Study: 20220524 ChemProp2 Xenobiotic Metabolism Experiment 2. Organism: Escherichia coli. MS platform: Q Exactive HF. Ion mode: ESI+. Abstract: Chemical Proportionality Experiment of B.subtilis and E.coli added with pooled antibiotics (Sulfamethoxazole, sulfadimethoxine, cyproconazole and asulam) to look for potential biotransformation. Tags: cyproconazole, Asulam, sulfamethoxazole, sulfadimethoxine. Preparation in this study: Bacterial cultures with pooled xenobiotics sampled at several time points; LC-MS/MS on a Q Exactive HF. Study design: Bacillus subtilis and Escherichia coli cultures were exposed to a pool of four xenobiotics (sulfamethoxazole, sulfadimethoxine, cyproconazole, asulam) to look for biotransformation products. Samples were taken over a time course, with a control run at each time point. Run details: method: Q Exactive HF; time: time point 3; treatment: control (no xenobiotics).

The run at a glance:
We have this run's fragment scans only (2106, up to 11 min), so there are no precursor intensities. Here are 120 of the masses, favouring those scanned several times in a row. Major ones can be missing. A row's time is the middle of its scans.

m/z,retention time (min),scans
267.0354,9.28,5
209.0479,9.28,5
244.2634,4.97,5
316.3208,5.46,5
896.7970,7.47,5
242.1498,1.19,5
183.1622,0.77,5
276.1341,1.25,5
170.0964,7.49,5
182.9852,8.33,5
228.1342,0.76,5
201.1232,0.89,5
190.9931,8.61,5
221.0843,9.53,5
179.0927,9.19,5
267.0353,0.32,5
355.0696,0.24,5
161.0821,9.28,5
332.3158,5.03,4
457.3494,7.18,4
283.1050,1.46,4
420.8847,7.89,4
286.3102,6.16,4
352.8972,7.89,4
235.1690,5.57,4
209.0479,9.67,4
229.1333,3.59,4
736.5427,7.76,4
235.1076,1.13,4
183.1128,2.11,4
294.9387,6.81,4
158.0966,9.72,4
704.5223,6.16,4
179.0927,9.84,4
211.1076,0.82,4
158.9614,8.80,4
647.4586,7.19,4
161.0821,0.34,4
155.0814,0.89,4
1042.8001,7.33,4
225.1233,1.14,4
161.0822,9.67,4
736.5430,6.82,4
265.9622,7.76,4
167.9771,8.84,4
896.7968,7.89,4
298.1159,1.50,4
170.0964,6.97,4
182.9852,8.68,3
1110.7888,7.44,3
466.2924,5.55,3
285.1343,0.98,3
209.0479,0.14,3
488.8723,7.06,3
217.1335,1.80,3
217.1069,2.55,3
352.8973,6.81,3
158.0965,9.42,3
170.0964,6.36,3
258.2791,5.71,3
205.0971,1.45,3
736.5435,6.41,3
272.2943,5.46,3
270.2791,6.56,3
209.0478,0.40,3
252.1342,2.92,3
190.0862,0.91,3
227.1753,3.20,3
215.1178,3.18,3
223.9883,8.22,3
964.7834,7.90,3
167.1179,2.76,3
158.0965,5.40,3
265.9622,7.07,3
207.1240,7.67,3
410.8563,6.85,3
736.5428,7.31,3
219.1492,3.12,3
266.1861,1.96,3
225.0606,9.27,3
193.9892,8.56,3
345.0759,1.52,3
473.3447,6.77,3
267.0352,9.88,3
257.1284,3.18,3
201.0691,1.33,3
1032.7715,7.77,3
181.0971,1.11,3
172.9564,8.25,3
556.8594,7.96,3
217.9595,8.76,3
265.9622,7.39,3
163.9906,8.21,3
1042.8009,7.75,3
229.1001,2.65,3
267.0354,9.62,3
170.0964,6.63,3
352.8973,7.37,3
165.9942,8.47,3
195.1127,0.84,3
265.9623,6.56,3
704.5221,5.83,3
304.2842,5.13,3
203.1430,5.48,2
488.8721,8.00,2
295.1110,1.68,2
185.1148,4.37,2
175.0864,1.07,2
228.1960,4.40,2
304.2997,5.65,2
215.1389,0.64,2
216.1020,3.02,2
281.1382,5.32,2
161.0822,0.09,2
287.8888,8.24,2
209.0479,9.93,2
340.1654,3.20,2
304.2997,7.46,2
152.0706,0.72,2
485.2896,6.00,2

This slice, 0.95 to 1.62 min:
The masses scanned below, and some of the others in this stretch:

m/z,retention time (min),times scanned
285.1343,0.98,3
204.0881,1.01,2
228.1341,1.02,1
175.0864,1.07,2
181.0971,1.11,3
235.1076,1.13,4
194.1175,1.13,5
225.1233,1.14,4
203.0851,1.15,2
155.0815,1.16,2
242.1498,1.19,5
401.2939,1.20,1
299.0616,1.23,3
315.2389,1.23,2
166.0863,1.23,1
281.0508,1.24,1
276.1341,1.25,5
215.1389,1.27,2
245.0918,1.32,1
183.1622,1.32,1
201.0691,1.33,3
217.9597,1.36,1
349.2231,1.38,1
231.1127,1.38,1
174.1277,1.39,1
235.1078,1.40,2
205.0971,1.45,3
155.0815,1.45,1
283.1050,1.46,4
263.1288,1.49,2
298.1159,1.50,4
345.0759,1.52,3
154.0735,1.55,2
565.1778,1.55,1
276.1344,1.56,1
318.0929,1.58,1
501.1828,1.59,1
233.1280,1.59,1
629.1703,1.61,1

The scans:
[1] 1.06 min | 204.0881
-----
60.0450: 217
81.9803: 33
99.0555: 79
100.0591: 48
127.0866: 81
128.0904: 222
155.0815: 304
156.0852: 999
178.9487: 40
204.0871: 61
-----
The ion is C8H15N2O2S+. The selected precursor is its M+1 isotope peak.

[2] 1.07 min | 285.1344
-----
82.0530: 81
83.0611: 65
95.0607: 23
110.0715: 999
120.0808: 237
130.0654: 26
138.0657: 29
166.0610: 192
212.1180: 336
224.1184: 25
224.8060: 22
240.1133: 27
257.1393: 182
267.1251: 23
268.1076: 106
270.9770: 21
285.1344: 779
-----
Likely CYCLO(-HIS-PHE), O=C1NC(Cc2cnc[nH]2)C(=O)NC1Cc1ccccc1 or a close isomer (C15H16N4O2, [M+H]+). Likely class: Carboxylic acids and derivatives.
Peak formulas, by exact mass: 83.0611 C4H7N2+; 110.0715 C5H8N3+; 120.0808 C8H10N+; 166.0610 C7H8N3O2+; 212.1180 C13H14N3+; 257.1393 C14H17N4O+; 268.1076 C15H14N3O2+; 285.1344 precursor

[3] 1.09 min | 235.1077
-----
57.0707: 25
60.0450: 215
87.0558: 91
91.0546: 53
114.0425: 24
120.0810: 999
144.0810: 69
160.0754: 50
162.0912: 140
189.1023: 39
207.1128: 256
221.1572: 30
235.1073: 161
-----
[M+H]+ of C12H14N2O3; a weak lead is CYCLO(-PHE-SER), O=C1NC(Cc2ccccc2)C(=O)NC1CO or something close to it. Likely class: Carboxylic acids and derivatives.
Peak formulas, by exact mass: 60.0450 C2H6NO+; 87.0558 C3H7N2O+; 91.0546 C7H7+; 120.0810 C8H10N+; 144.0810 C10H10N+; 160.0754 C10H10NO+; 162.0912 C10H12NO+; 207.1128 C11H15N2O2+; 235.1073 precursor

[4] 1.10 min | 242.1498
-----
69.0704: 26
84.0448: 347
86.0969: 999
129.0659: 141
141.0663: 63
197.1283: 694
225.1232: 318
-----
[M+H]+ of C11H19N3O3; a weak lead is CC(C)CC1NC(=O)C(CCC(N)=O)NC1=O or something close to it. Likely class: Carboxylic acids and derivatives.
Peak formulas, by exact mass: 84.0448 C4H6NO+; 86.0969 C5H12N+; 129.0659 C5H9N2O2+; 141.0663 C6H9N2O2+; 197.1283 C10H17N2O2+; 225.1232 C11H17N2O3+

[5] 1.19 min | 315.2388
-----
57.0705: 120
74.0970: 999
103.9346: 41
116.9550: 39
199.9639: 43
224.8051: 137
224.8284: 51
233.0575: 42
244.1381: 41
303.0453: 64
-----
Low-mass fragments fit 74.0970 C4H12N+. Tentative formulas, best first: C15H31N4O3+ 0.11.

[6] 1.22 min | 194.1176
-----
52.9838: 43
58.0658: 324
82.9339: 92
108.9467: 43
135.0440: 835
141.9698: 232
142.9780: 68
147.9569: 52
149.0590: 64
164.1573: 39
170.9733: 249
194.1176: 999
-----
C11H16NO2+; most likely C11H15NO2 as [M+H]+. No structure assigned. This scan alone may not settle the call.
Peak formulas, by exact mass: 58.0658 C3H8N+; 135.0440 C8H7O2+; 149.0590 C9H9O2+; 194.1176 precursor

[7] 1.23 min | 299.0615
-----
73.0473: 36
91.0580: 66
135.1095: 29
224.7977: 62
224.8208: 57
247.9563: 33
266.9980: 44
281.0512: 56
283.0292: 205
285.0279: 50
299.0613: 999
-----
Likely metal adduct ion.

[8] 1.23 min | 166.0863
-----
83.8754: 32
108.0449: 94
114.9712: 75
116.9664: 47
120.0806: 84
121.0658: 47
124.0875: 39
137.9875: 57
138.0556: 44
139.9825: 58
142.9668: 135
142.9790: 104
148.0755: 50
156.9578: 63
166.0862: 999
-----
The ion is C9H12NO2+.

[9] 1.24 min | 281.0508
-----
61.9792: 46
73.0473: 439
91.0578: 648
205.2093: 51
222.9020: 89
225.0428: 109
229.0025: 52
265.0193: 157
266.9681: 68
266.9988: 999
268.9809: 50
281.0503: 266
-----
Likely siloxane background ion.

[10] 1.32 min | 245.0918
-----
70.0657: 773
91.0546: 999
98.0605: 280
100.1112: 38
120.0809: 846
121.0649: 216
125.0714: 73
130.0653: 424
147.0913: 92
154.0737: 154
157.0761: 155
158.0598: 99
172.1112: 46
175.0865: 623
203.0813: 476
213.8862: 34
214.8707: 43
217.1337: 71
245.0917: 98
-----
The ion is C13H13N2O3+. Possibly formed in the source.
Peak formulas, by exact mass: 70.0657 C4H8N+; 91.0546 C7H7+; 98.0605 C5H8NO+; 120.0809 C8H10N+; 121.0649 C8H9O+; 125.0714 C6H9N2O+; 130.0653 C9H8N+; 147.0913 C9H11N2+; 154.0737 C7H10N2O2+•; 157.0761 C10H9N2+; 158.0598 C10H8NO+; 175.0865 C10H11N2O+; 203.0813 C11H11N2O2+; 245.0917 precursor

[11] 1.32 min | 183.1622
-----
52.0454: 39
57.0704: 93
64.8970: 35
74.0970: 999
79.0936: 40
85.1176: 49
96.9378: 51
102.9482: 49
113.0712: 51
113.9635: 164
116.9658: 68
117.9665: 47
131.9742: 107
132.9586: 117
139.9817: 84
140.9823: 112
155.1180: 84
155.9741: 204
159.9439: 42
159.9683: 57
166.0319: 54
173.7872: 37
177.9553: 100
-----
Low-mass fragments fit 74.0970 C4H12N+.

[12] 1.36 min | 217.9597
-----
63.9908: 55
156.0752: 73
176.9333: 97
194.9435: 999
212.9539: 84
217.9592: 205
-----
Likely inorganic or metal-containing ion.

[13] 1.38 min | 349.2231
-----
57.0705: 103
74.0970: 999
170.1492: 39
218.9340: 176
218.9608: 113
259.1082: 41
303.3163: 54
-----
Low-mass fragments fit 74.0970 C4H12N+. Tentative formulas, best first: C18H29N4O3+ 0.09.

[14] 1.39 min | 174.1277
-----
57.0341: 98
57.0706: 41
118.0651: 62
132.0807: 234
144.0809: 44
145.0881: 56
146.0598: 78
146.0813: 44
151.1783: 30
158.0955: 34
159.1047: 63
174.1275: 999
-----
[M+H]+ of C12H15N, probably 2,2,4-Trimethyl-1,2-dihydroquinoline, CC1=CC(C)(C)Nc2ccccc21.
Peak formulas, by exact mass: 57.0706 C4H9+; 118.0651 C8H8N+; 132.0807 C9H10N+; 144.0809 C10H10N+; 145.0881 C10H11N+•; 159.1047 C11H13N+•; 174.1275 precursor
Chance of each structure for C12H15N [M+H]+: 2,2,4-Trimethyl-1,2-dihydroquinoline, CC1=CC(C)(C)Nc2ccccc21 (0.77); other (0.23)

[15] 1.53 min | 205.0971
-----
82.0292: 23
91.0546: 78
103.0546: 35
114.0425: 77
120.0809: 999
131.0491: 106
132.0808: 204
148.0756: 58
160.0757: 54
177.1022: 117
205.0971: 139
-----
[M+H]+ of C11H12N2O2; a weak lead is O=C1CNC(=O)C(Cc2ccccc2)N1 or something close to it. Likely class: Carboxylic acids and derivatives.
Peak formulas, by exact mass: 91.0546 C7H7+; 120.0809 C8H10N+; 131.0491 C9H7O+; 132.0808 C9H10N+; 148.0756 C9H10NO+; 160.0757 C10H10NO+; 177.1022 C10H13N2O+; 205.0971 precursor

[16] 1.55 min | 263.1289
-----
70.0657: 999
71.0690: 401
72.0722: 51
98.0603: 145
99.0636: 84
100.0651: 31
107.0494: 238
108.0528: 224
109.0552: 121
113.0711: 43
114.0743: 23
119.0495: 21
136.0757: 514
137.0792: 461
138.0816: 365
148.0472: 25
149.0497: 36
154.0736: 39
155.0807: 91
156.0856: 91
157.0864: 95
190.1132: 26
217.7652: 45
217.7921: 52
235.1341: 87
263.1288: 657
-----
Low-mass fragments fit 157.0864 C8H13O3+, 107.0494 C7H7O+, 98.0603 C5H8NO+, 70.0657 C4H8N+. Possible markers: 70.0657 (proline immonium).

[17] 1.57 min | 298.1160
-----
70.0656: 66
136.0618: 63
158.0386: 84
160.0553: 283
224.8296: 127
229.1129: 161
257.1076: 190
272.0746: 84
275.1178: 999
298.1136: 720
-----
Low-mass fragments fit 136.0618 C5H6N5+, 70.0656 C4H8N+.

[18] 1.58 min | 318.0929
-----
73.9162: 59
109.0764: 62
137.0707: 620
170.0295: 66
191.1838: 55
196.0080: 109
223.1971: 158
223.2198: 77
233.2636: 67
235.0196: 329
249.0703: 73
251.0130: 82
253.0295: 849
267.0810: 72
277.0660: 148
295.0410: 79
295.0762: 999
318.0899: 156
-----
Low-mass fragments fit 109.0764 C6H9N2+.

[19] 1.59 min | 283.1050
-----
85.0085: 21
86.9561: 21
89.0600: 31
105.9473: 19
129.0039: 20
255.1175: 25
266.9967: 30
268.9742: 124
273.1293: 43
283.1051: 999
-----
The ion is C14H16N2NaO3+. Another ion of the same compound would help confirm this.

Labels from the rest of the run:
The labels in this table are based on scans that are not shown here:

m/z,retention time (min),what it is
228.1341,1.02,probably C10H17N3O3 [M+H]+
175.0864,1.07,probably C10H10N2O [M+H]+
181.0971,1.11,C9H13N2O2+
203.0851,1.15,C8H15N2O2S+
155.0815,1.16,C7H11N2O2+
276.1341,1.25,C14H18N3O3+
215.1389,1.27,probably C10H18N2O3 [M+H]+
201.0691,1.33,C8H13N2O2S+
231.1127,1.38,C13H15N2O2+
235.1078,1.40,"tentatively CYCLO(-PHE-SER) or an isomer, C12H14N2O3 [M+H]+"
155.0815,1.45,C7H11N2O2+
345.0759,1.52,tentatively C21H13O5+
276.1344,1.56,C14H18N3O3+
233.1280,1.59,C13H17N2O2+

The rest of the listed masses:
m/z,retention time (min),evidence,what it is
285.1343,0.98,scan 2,"likely CYCLO(-HIS-PHE) or an isomer, C15H16N4O2 [M+H]+"
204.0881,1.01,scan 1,perhaps an isotope peak of C8H15N2O2S+
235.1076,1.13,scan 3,"tentatively CYCLO(-PHE-SER) or an isomer, C12H14N2O3 [M+H]+"
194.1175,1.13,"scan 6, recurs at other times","probably C11H15NO2 [M+H]+ (perhaps background, or a peak's tail)"
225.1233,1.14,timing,probably [M+H-NH3]+ of the molecule that gives 242.1498 (tentatively CC(C)CC1NC(=O)C(CCC(N)=O)NC1=O or an isomer)
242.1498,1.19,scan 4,"tentatively CC(C)CC1NC(=O)C(CCC(N)=O)NC1=O or an isomer, C11H19N3O3 [M+H]+"
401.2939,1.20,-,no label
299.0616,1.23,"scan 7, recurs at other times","probably a metal adduct ion (perhaps background, or a peak's tail)"
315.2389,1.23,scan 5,no label
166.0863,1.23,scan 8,probably C9H12NO2+
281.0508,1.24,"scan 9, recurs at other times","probably a siloxane background ion (perhaps background, or a peak's tail)"
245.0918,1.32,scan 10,C13H13N2O3+
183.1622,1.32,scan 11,no label
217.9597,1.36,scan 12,probably an inorganic or metal-containing ion
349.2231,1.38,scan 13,no label
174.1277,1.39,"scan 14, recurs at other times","likely 2,2,4-Trimethyl-1,2-dihydroquinoline, C12H15N [M+H]+, usually a lab contaminant (perhaps background, or a peak's tail)"
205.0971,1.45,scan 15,"tentatively O=C1CNC(=O)C(Cc2ccccc2)N1 or an isomer, C11H12N2O2 [M+H]+"
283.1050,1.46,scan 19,probably C14H16N2NaO3+
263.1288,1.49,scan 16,no label
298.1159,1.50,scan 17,no label
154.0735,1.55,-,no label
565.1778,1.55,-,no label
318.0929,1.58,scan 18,no label
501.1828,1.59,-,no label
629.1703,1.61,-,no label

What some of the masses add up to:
- At 1.19 min, 2 masses probably come from one molecule, tentatively CC(C)CC1NC(=O)C(CCC(N)=O)NC1=O or an isomer (C11H19N3O3): 242.1498 [M+H]+ and 225.1233 [M+H-NH3]+.